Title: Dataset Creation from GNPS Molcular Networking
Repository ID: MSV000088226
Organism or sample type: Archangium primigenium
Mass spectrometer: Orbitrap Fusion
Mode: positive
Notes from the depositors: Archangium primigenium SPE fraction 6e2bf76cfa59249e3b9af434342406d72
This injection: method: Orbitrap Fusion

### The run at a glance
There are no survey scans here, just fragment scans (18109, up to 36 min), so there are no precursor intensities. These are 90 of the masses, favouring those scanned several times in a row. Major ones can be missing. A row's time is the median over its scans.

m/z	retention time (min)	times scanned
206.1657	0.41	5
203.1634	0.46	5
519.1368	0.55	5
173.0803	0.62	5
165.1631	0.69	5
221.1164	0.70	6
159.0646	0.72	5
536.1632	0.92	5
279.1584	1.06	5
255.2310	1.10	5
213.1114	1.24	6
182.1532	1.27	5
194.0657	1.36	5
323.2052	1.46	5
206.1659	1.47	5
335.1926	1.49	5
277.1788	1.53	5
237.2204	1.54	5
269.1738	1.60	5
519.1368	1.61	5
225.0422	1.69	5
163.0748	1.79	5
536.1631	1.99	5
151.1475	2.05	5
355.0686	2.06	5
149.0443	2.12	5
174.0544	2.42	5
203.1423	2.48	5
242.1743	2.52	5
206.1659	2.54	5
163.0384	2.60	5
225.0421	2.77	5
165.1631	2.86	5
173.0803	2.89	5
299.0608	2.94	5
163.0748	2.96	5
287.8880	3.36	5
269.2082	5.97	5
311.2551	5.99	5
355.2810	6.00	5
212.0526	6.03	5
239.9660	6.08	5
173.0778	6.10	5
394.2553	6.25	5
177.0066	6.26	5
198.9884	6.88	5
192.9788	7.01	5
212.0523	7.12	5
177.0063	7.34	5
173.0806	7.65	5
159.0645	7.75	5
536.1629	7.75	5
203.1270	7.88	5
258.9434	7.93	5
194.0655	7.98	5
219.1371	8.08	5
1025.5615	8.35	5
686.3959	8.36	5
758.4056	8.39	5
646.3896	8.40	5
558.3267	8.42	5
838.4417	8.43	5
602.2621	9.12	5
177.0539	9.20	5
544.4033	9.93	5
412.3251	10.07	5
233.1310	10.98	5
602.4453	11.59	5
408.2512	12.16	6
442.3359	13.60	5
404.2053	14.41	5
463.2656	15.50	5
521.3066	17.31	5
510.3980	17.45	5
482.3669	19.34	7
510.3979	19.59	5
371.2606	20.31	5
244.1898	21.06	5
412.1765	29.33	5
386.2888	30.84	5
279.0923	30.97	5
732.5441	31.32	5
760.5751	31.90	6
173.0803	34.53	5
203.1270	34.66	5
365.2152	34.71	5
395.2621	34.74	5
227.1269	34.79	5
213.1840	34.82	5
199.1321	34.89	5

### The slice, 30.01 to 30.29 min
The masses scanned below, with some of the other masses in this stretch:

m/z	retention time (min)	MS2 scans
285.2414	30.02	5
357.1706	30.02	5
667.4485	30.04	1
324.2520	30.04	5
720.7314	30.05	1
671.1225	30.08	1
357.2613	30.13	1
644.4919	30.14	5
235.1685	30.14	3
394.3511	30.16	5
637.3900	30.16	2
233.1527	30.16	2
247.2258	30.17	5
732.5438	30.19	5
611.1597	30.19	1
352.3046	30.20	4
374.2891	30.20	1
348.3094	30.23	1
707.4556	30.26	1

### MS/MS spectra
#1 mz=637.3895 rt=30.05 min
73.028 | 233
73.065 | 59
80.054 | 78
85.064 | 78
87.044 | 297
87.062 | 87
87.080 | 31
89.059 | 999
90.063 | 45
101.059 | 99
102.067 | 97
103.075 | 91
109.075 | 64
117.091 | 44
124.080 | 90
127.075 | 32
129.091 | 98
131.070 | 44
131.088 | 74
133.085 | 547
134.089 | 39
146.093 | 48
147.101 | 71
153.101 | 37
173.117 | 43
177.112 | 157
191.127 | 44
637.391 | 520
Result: Ion C30H62KO11+, likely [M+K]+ of C30H62O11; structure open. This ion alone may not settle the call. Confidence 0.71.
Fragment ions:
  637.391 precursor
  191.127 C9H19O4+
  177.112 C8H17O4+
  173.117 C9H17O3+
  147.101 C7H15O3+
  131.070 C6H11O3+
  129.091 C7H13O2+
  117.091 C6H13O2+
  103.075 C5H11O2+
  101.059 C5H9O2+
  89.059 C4H9O2+
  87.044 C4H7O2+
  85.064 C5H9O+
  73.065 C4H9O+
  73.028 C3H5O2+

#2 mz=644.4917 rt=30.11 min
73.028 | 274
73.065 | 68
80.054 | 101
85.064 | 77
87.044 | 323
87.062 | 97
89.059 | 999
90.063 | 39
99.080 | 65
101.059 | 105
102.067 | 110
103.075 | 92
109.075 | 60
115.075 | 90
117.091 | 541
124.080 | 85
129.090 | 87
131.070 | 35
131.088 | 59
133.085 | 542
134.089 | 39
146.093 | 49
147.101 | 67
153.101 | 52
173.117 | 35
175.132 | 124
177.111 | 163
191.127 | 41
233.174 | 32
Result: Ion C32H70NO11+, likely [M+NH4]+ of C32H66O11; structure open. Confidence 0.74.
Candidates for C32H66O11 [M+NH4]+, with the chance of each:
  CCCCCCCCCCCCOCCOCCOCCOCCOCCOCCOCCOCCOCCOCCO, p=0.38
  not listed, p=0.62
Fragment ions:
  191.127 C9H19O4+
  177.111 C8H17O4+
  175.132 C9H19O3+
  147.101 C7H15O3+
  129.090 C7H13O2+
  117.091 C6H13O2+
  115.075 C6H11O2+
  103.075 C5H11O2+
  101.059 C5H9O2+
  99.080 C6H11O+
  89.059 C4H9O2+
  87.044 C4H7O2+
  85.064 C5H9O+
  73.065 C4H9O+
  73.028 C3H5O2+

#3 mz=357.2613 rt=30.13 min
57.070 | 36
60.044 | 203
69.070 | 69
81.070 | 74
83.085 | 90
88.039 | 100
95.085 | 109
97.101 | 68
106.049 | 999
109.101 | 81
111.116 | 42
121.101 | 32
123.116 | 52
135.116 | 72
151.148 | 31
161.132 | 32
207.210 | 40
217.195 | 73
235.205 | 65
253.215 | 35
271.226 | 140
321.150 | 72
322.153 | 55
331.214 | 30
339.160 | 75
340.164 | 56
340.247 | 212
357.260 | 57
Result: Low-mass fragments fit 135.116 C10H15+, 123.116 C9H15+, 109.101 C8H13+, 106.049 C3H8NO3+, 97.101 C7H13+, 95.085 C7H11+, 88.039 C3H6NO2+, 83.085 C6H11+, 81.070 C6H9+, 69.070 C5H9+, 60.044 C2H6NO+. No formula scored well. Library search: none.

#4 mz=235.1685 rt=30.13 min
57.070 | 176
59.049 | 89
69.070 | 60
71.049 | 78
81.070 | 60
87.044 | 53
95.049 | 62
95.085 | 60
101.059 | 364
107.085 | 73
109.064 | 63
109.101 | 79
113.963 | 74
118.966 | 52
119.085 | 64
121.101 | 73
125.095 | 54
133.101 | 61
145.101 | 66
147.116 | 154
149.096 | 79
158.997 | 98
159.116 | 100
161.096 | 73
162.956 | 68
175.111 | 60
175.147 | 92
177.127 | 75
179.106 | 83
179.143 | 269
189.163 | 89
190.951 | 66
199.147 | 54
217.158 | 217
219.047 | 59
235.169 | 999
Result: The ion is C15H23O2+. Confidence 1.00.
Fragment ions:
  235.169 precursor
  217.158 C15H21O+ (H2O lost)
  199.147 C15H19+ (2 H2O lost)
  189.163 C14H21+ (CH2O2 lost)
  179.143 C12H19O+ (C3H4O lost)
  179.106 C11H15O2+ (C4H8 lost)
  177.127 C12H17O+ (C3H6O lost)
  175.147 C13H19+ (C2H4O2 lost)
  175.111 C12H15O+ (C3H8O lost)
  161.096 C11H13O+ (C4H10O lost)
  159.116 C12H15+ (C3H8O2 lost)
  149.096 C10H13O+ (C5H10O lost)
  147.116 C11H15+ (C4H8O2 lost)
  145.101 C11H13+ (C4H10O2 lost)
  125.095 C8H13O+
  121.101 C9H13+
  119.085 C9H11+
  109.101 C8H13+
  109.064 C7H9O+
  107.085 C8H11+
  101.059 C5H9O2+
  95.085 C7H11+
  95.049 C6H7O+
  87.044 C4H7O2+
  81.070 C6H9+
  71.049 C4H7O+
  69.070 C5H9+
  59.049 C3H7O+
  57.070 C4H9+

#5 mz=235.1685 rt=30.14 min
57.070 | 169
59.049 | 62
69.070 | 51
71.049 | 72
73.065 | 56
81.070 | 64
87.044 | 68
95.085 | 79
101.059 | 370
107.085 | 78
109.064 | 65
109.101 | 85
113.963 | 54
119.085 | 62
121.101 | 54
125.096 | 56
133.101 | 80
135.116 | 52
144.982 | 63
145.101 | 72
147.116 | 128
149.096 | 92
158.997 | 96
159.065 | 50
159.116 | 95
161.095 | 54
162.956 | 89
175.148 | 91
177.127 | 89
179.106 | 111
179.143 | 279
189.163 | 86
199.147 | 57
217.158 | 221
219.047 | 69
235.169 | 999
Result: The ion is C15H23O2+. Confidence 1.00.
Fragment ions:
  235.169 precursor
  217.158 C15H21O+ (H2O lost)
  199.147 C15H19+ (2 H2O lost)
  189.163 C14H21+ (CH2O2 lost)
  179.143 C12H19O+ (C3H4O lost)
  179.106 C11H15O2+ (C4H8 lost)
  177.127 C12H17O+ (C3H6O lost)
  175.148 C13H19+ (C2H4O2 lost)
  161.095 C11H13O+ (C4H10O lost)
  159.116 C12H15+ (C3H8O2 lost)
  149.096 C10H13O+ (C5H10O lost)
  147.116 C11H15+ (C4H8O2 lost)
  145.101 C11H13+ (C4H10O2 lost)
  135.116 C10H15+
  125.096 C8H13O+
  121.101 C9H13+
  119.085 C9H11+
  109.101 C8H13+
  109.064 C7H9O+
  107.085 C8H11+
  101.059 C5H9O2+
  95.085 C7H11+
  87.044 C4H7O2+
  81.070 C6H9+
  73.065 C4H9O+
  71.049 C4H7O+
  69.070 C5H9+
  59.049 C3H7O+
  57.070 C4H9+

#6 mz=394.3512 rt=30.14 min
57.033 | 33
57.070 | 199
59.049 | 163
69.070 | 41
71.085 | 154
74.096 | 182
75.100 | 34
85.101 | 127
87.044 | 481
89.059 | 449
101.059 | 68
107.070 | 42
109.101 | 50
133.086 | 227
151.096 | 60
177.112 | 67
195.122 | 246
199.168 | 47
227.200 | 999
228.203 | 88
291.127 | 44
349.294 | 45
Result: Ion formula probably C21H48NO5+. Confidence 0.84.
Fragment ions:
  349.294 C19H41O5+ (C2H7N lost)
  199.168 C12H23O2+
  195.122 C8H19O5+
  151.096 C6H15O4+
  109.101 C8H13+
  107.070 C4H11O3+
  101.059 C5H9O2+
  87.044 C4H7O2+
  85.101 C6H13+
  71.085 C5H11+
  69.070 C5H9+
  59.049 C3H7O+
  57.070 C4H9+

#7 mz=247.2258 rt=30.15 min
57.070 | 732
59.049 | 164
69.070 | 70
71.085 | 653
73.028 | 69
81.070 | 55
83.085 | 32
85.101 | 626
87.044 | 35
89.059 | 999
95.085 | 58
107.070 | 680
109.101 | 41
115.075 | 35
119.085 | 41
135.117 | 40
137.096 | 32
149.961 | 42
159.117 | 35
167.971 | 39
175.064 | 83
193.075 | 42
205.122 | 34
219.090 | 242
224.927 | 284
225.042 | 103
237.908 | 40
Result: Ion C14H31O3+, likely [M+H]+ of C14H30O3; structure open. Confidence 0.99.
Candidates for C14H30O3 [M+H]+, with the chance of each:
  2-(2-decoxyethoxy)ethanol, CCCCCCCCCCOCCOCCO, p=0.13
  not listed, p=0.87
Fragment ions:
  135.117 C10H15+
  109.101 C8H13+
  107.070 C4H11O3+
  95.085 C7H11+
  85.101 C6H13+
  81.070 C6H9+
  73.028 C3H5O2+
  71.085 C5H11+
  69.070 C5H9+
  59.049 C3H7O+
  57.070 C4H9+

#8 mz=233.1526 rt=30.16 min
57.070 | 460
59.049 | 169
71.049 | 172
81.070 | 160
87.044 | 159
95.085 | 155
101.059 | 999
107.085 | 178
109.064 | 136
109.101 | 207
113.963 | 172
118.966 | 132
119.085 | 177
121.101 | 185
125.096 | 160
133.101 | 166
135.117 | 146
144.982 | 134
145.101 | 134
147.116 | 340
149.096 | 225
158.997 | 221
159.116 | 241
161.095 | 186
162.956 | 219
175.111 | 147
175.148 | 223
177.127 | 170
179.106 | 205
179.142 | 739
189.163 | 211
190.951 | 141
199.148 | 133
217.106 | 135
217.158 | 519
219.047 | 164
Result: The ion is C15H21O2+. Confidence 0.99.
Fragment ions:
  189.163 C14H21+ (CO2 lost)
  179.142 C12H19O+ (C3H2O lost)
  179.106 C11H15O2+ (C4H6 lost)
  177.127 C12H17O+ (C3H4O lost)
  175.148 C13H19+ (C2H2O2 lost)
  175.111 C12H15O+ (C3H6O lost)
  161.095 C11H13O+ (C4H8O lost)
  159.116 C12H15+ (C3H6O2 lost)
  149.096 C10H13O+ (C5H8O lost)
  147.116 C11H15+ (C4H6O2 lost)
  145.101 C11H13+ (C4H8O2 lost)
  135.117 C10H15+ (C5H6O2 lost)
  125.096 C8H13O+
  121.101 C9H13+
  119.085 C9H11+
  109.101 C8H13+
  109.064 C7H9O+
  107.085 C8H11+
  101.059 C5H9O2+
  95.085 C7H11+
  87.044 C4H7O2+
  81.070 C6H9+
  71.049 C4H7O+
  59.049 C3H7O+
  57.070 C4H9+

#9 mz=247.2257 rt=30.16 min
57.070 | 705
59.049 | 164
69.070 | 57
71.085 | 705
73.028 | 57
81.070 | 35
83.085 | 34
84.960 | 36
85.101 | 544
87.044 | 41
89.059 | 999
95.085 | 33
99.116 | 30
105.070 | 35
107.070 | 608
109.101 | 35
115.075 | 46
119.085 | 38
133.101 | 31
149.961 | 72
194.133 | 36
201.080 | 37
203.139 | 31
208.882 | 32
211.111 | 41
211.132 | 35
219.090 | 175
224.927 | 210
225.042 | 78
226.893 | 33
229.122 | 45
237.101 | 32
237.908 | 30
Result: Ion C14H31O3+, likely [M+H]+ of C14H30O3; structure open. Confidence 0.99.
Candidates for C14H30O3 [M+H]+, with the chance of each:
  2-(2-decoxyethoxy)ethanol, CCCCCCCCCCOCCOCCO, p=0.13
  not listed, p=0.87
Fragment ions:
  115.075 C6H11O2+
  107.070 C4H11O3+
  87.044 C4H7O2+
  85.101 C6H13+
  73.028 C3H5O2+
  71.085 C5H11+
  69.070 C5H9+
  59.049 C3H7O+
  57.070 C4H9+

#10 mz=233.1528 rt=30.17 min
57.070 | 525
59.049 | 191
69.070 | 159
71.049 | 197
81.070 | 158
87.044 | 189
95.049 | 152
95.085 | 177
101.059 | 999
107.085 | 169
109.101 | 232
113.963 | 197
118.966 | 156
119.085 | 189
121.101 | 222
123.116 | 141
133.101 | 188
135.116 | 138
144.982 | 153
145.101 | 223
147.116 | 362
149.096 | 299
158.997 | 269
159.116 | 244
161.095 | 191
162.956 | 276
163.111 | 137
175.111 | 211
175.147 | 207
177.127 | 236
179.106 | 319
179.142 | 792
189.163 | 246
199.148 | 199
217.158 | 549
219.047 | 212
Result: The ion is C15H21O2+. Confidence 0.99.
Fragment ions:
  189.163 C14H21+ (CO2 lost)
  179.142 C12H19O+ (C3H2O lost)
  179.106 C11H15O2+ (C4H6 lost)
  177.127 C12H17O+ (C3H4O lost)
  175.147 C13H19+ (C2H2O2 lost)
  175.111 C12H15O+ (C3H6O lost)
  163.111 C11H15O+ (C4H6O lost)
  161.095 C11H13O+ (C4H8O lost)
  159.116 C12H15+ (C3H6O2 lost)
  149.096 C10H13O+ (C5H8O lost)
  147.116 C11H15+ (C4H6O2 lost)
  145.101 C11H13+ (C4H8O2 lost)
  135.116 C10H15+ (C5H6O2 lost)
  123.116 C9H15+
  121.101 C9H13+
  119.085 C9H11+
  109.101 C8H13+
  107.085 C8H11+
  101.059 C5H9O2+
  95.085 C7H11+
  95.049 C6H7O+
  87.044 C4H7O2+
  81.070 C6H9+
  71.049 C4H7O+
  69.070 C5H9+
  59.049 C3H7O+
  57.070 C4H9+

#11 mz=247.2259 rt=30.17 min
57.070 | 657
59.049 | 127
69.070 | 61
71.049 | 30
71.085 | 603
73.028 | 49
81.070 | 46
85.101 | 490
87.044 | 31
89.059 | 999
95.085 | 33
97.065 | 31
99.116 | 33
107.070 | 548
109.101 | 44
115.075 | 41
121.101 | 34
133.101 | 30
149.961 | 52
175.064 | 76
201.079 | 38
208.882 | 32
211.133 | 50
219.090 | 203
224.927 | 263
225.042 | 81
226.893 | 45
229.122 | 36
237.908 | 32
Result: Ion C14H31O3+, likely [M+H]+ of C14H30O3; structure open. Confidence 0.99.
Candidates for C14H30O3 [M+H]+, with the chance of each:
  2-(2-decoxyethoxy)ethanol, CCCCCCCCCCOCCOCCO, p=0.13
  not listed, p=0.87
Fragment ions:
  115.075 C6H11O2+
  109.101 C8H13+
  107.070 C4H11O3+
  85.101 C6H13+
  81.070 C6H9+
  73.028 C3H5O2+
  71.085 C5H11+
  69.070 C5H9+
  59.049 C3H7O+
  57.070 C4H9+

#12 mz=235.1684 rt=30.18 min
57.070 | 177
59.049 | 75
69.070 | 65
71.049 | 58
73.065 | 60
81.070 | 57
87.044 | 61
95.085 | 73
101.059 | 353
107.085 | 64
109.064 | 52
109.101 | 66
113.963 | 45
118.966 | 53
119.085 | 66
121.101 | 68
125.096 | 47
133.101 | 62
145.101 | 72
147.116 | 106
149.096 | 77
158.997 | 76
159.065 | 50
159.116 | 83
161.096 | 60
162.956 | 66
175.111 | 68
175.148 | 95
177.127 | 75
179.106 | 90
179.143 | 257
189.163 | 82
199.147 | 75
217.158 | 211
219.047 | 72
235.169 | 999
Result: The ion is C15H23O2+. Confidence 1.00.
Fragment ions:
  235.169 precursor
  217.158 C15H21O+ (H2O lost)
  199.147 C15H19+ (2 H2O lost)
  189.163 C14H21+ (CH2O2 lost)
  179.143 C12H19O+ (C3H4O lost)
  179.106 C11H15O2+ (C4H8 lost)
  177.127 C12H17O+ (C3H6O lost)
  175.148 C13H19+ (C2H4O2 lost)
  175.111 C12H15O+ (C3H8O lost)
  161.096 C11H13O+ (C4H10O lost)
  159.116 C12H15+ (C3H8O2 lost)
  149.096 C10H13O+ (C5H10O lost)
  147.116 C11H15+ (C4H8O2 lost)
  145.101 C11H13+ (C4H10O2 lost)
  125.096 C8H13O+
  121.101 C9H13+
  119.085 C9H11+
  109.101 C8H13+
  109.064 C7H9O+
  107.085 C8H11+
  101.059 C5H9O2+
  95.085 C7H11+
  87.044 C4H7O2+
  81.070 C6H9+
  73.065 C4H9O+
  71.049 C4H7O+
  69.070 C5H9+
  59.049 C3H7O+
  57.070 C4H9+

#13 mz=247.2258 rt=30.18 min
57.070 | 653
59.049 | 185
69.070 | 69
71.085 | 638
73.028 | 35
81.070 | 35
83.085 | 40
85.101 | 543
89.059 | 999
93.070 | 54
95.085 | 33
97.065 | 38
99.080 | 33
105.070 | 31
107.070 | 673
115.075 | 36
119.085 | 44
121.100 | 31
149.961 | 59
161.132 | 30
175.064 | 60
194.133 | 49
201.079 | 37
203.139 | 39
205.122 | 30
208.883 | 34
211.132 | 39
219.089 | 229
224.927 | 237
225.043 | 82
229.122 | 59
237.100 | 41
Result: Ion C14H31O3+, likely [M+H]+ of C14H30O3; structure open. Confidence 0.98.
Candidates for C14H30O3 [M+H]+, with the chance of each:
  2-(2-decoxyethoxy)ethanol, CCCCCCCCCCOCCOCCO, p=0.13
  not listed, p=0.87
Fragment ions:
  107.070 C4H11O3+
  93.070 C7H9+
  85.101 C6H13+
  83.085 C6H11+
  71.085 C5H11+
  69.070 C5H9+
  59.049 C3H7O+
  57.070 C4H9+

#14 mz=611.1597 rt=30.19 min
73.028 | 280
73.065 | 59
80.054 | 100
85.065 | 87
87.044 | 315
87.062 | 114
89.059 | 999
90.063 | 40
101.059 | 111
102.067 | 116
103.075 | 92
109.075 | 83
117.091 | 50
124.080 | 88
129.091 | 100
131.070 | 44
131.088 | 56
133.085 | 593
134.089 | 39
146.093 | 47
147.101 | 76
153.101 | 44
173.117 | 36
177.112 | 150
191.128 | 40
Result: Low-mass fragments fit 147.101 C7H15O3+, 129.091 C7H13O2+, 117.091 C6H13O2+, 103.075 C5H11O2+, 101.059 C5H9O2+, 89.059 C4H9O2+, 87.044 C4H7O2+, 85.065 C5H9O+, 73.065 C4H9O+, 73.028 C3H5O2+. Candidate ion formulas, none certain: C27H31O16+, score 0.37. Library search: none.

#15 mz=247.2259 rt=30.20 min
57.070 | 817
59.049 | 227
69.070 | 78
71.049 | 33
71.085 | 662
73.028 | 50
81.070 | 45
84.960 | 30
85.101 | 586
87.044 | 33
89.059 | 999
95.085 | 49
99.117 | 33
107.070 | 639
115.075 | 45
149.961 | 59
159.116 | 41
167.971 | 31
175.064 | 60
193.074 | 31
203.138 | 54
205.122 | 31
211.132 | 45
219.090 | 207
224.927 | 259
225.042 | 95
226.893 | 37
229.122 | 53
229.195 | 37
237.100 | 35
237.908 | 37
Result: Ion C14H31O3+, likely [M+H]+ of C14H30O3; structure open. Confidence 0.99.
Candidates for C14H30O3 [M+H]+, with the chance of each:
  2-(2-decoxyethoxy)ethanol, CCCCCCCCCCOCCOCCO, p=0.13
  not listed, p=0.87
Fragment ions:
  115.075 C6H11O2+
  107.070 C4H11O3+
  95.085 C7H11+
  85.101 C6H13+
  81.070 C6H9+
  73.028 C3H5O2+
  71.085 C5H11+
  69.070 C5H9+
  59.049 C3H7O+
  57.070 C4H9+

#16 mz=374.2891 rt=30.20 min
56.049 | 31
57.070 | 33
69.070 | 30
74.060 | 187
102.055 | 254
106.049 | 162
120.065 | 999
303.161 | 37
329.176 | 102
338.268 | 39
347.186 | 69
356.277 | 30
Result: Ion C20H40NO5+, likely [M+H]+ of C20H39NO5; structure open. Confidence 0.98. Likely class: Carboxylic acids and derivatives.
Fragment ions:
  120.065 C4H10NO3+
  106.049 C3H8NO3+
  102.055 C4H8NO2+
  74.060 C3H8NO+

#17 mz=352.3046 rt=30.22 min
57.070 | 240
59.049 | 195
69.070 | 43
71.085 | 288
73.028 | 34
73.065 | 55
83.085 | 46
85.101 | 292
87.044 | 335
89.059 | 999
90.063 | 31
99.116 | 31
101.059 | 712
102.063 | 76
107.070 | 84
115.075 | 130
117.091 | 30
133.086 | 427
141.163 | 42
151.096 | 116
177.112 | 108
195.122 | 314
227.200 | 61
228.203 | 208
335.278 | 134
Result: Tentatively 2-[2-[2-(2-decoxyethoxy)ethoxy]ethoxy]ethanol, CCCCCCCCCCOCCOCCOCCOCCO or a related isomer (C18H38O5, [M+NH4]+). Confidence 0.51. Likely class: Organooxygen compounds.
Fragment ions:
  335.278 C18H39O5+ (NH3 lost)
  195.122 C8H19O5+
  151.096 C6H15O4+
  141.163 C10H21+
  115.075 C6H11O2+
  107.070 C4H11O3+
  101.059 C5H9O2+
  87.044 C4H7O2+
  85.101 C6H13+
  83.085 C6H11+
  73.065 C4H9O+
  71.085 C5H11+
  69.070 C5H9+
  59.049 C3H7O+
  57.070 C4H9+

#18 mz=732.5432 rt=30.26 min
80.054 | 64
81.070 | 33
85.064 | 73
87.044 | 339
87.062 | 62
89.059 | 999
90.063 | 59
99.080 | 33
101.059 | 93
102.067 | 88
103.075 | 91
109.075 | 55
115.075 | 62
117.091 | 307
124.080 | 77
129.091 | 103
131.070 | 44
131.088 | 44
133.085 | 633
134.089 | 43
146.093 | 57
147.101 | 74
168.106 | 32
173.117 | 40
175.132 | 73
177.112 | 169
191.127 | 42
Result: Ion C36H78NO13+, likely [M+NH4]+ of C36H74O13; structure open. Confidence 0.82. Likely class: Organooxygen compounds.
Fragment ions:
  191.127 C9H19O4+
  177.112 C8H17O4+
  175.132 C9H19O3+
  173.117 C9H17O3+
  147.101 C7H15O3+
  131.070 C6H11O3+
  129.091 C7H13O2+
  117.091 C6H13O2+
  115.075 C6H11O2+
  103.075 C5H11O2+
  101.059 C5H9O2+
  89.059 C4H9O2+
  87.044 C4H7O2+
  85.064 C5H9O+

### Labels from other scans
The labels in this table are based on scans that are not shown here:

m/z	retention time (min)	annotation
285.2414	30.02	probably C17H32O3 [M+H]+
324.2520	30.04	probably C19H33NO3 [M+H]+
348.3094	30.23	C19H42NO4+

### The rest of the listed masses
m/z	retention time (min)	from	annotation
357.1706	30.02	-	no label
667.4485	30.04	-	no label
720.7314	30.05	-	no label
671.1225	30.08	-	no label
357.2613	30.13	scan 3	no label
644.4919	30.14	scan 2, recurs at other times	probably C32H66O11 [M+NH4]+ (perhaps background, or a peak's tail)
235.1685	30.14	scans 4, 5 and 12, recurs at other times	C15H23O2+ (perhaps background, or a peak's tail)
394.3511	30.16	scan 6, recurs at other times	tentatively C21H48NO5+ (perhaps background, or a peak's tail)
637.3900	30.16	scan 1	probably C30H62O11 [M+K]+
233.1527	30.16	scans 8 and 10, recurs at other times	C15H21O2+ (perhaps background, or a peak's tail)
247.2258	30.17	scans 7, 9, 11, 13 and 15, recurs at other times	probably C14H30O3 [M+H]+ (perhaps background, or a peak's tail)
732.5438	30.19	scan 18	probably C36H74O13 [M+NH4]+
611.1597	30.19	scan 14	no label
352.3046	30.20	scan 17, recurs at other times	tentatively 2-[2-[2-(2-decoxyethoxy)ethoxy]ethoxy]ethanol or an isomer, C18H38O5 [M+NH4]+, usually a lab contaminant (perhaps background, or a peak's tail)
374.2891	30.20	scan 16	probably C20H39NO5 [M+H]+
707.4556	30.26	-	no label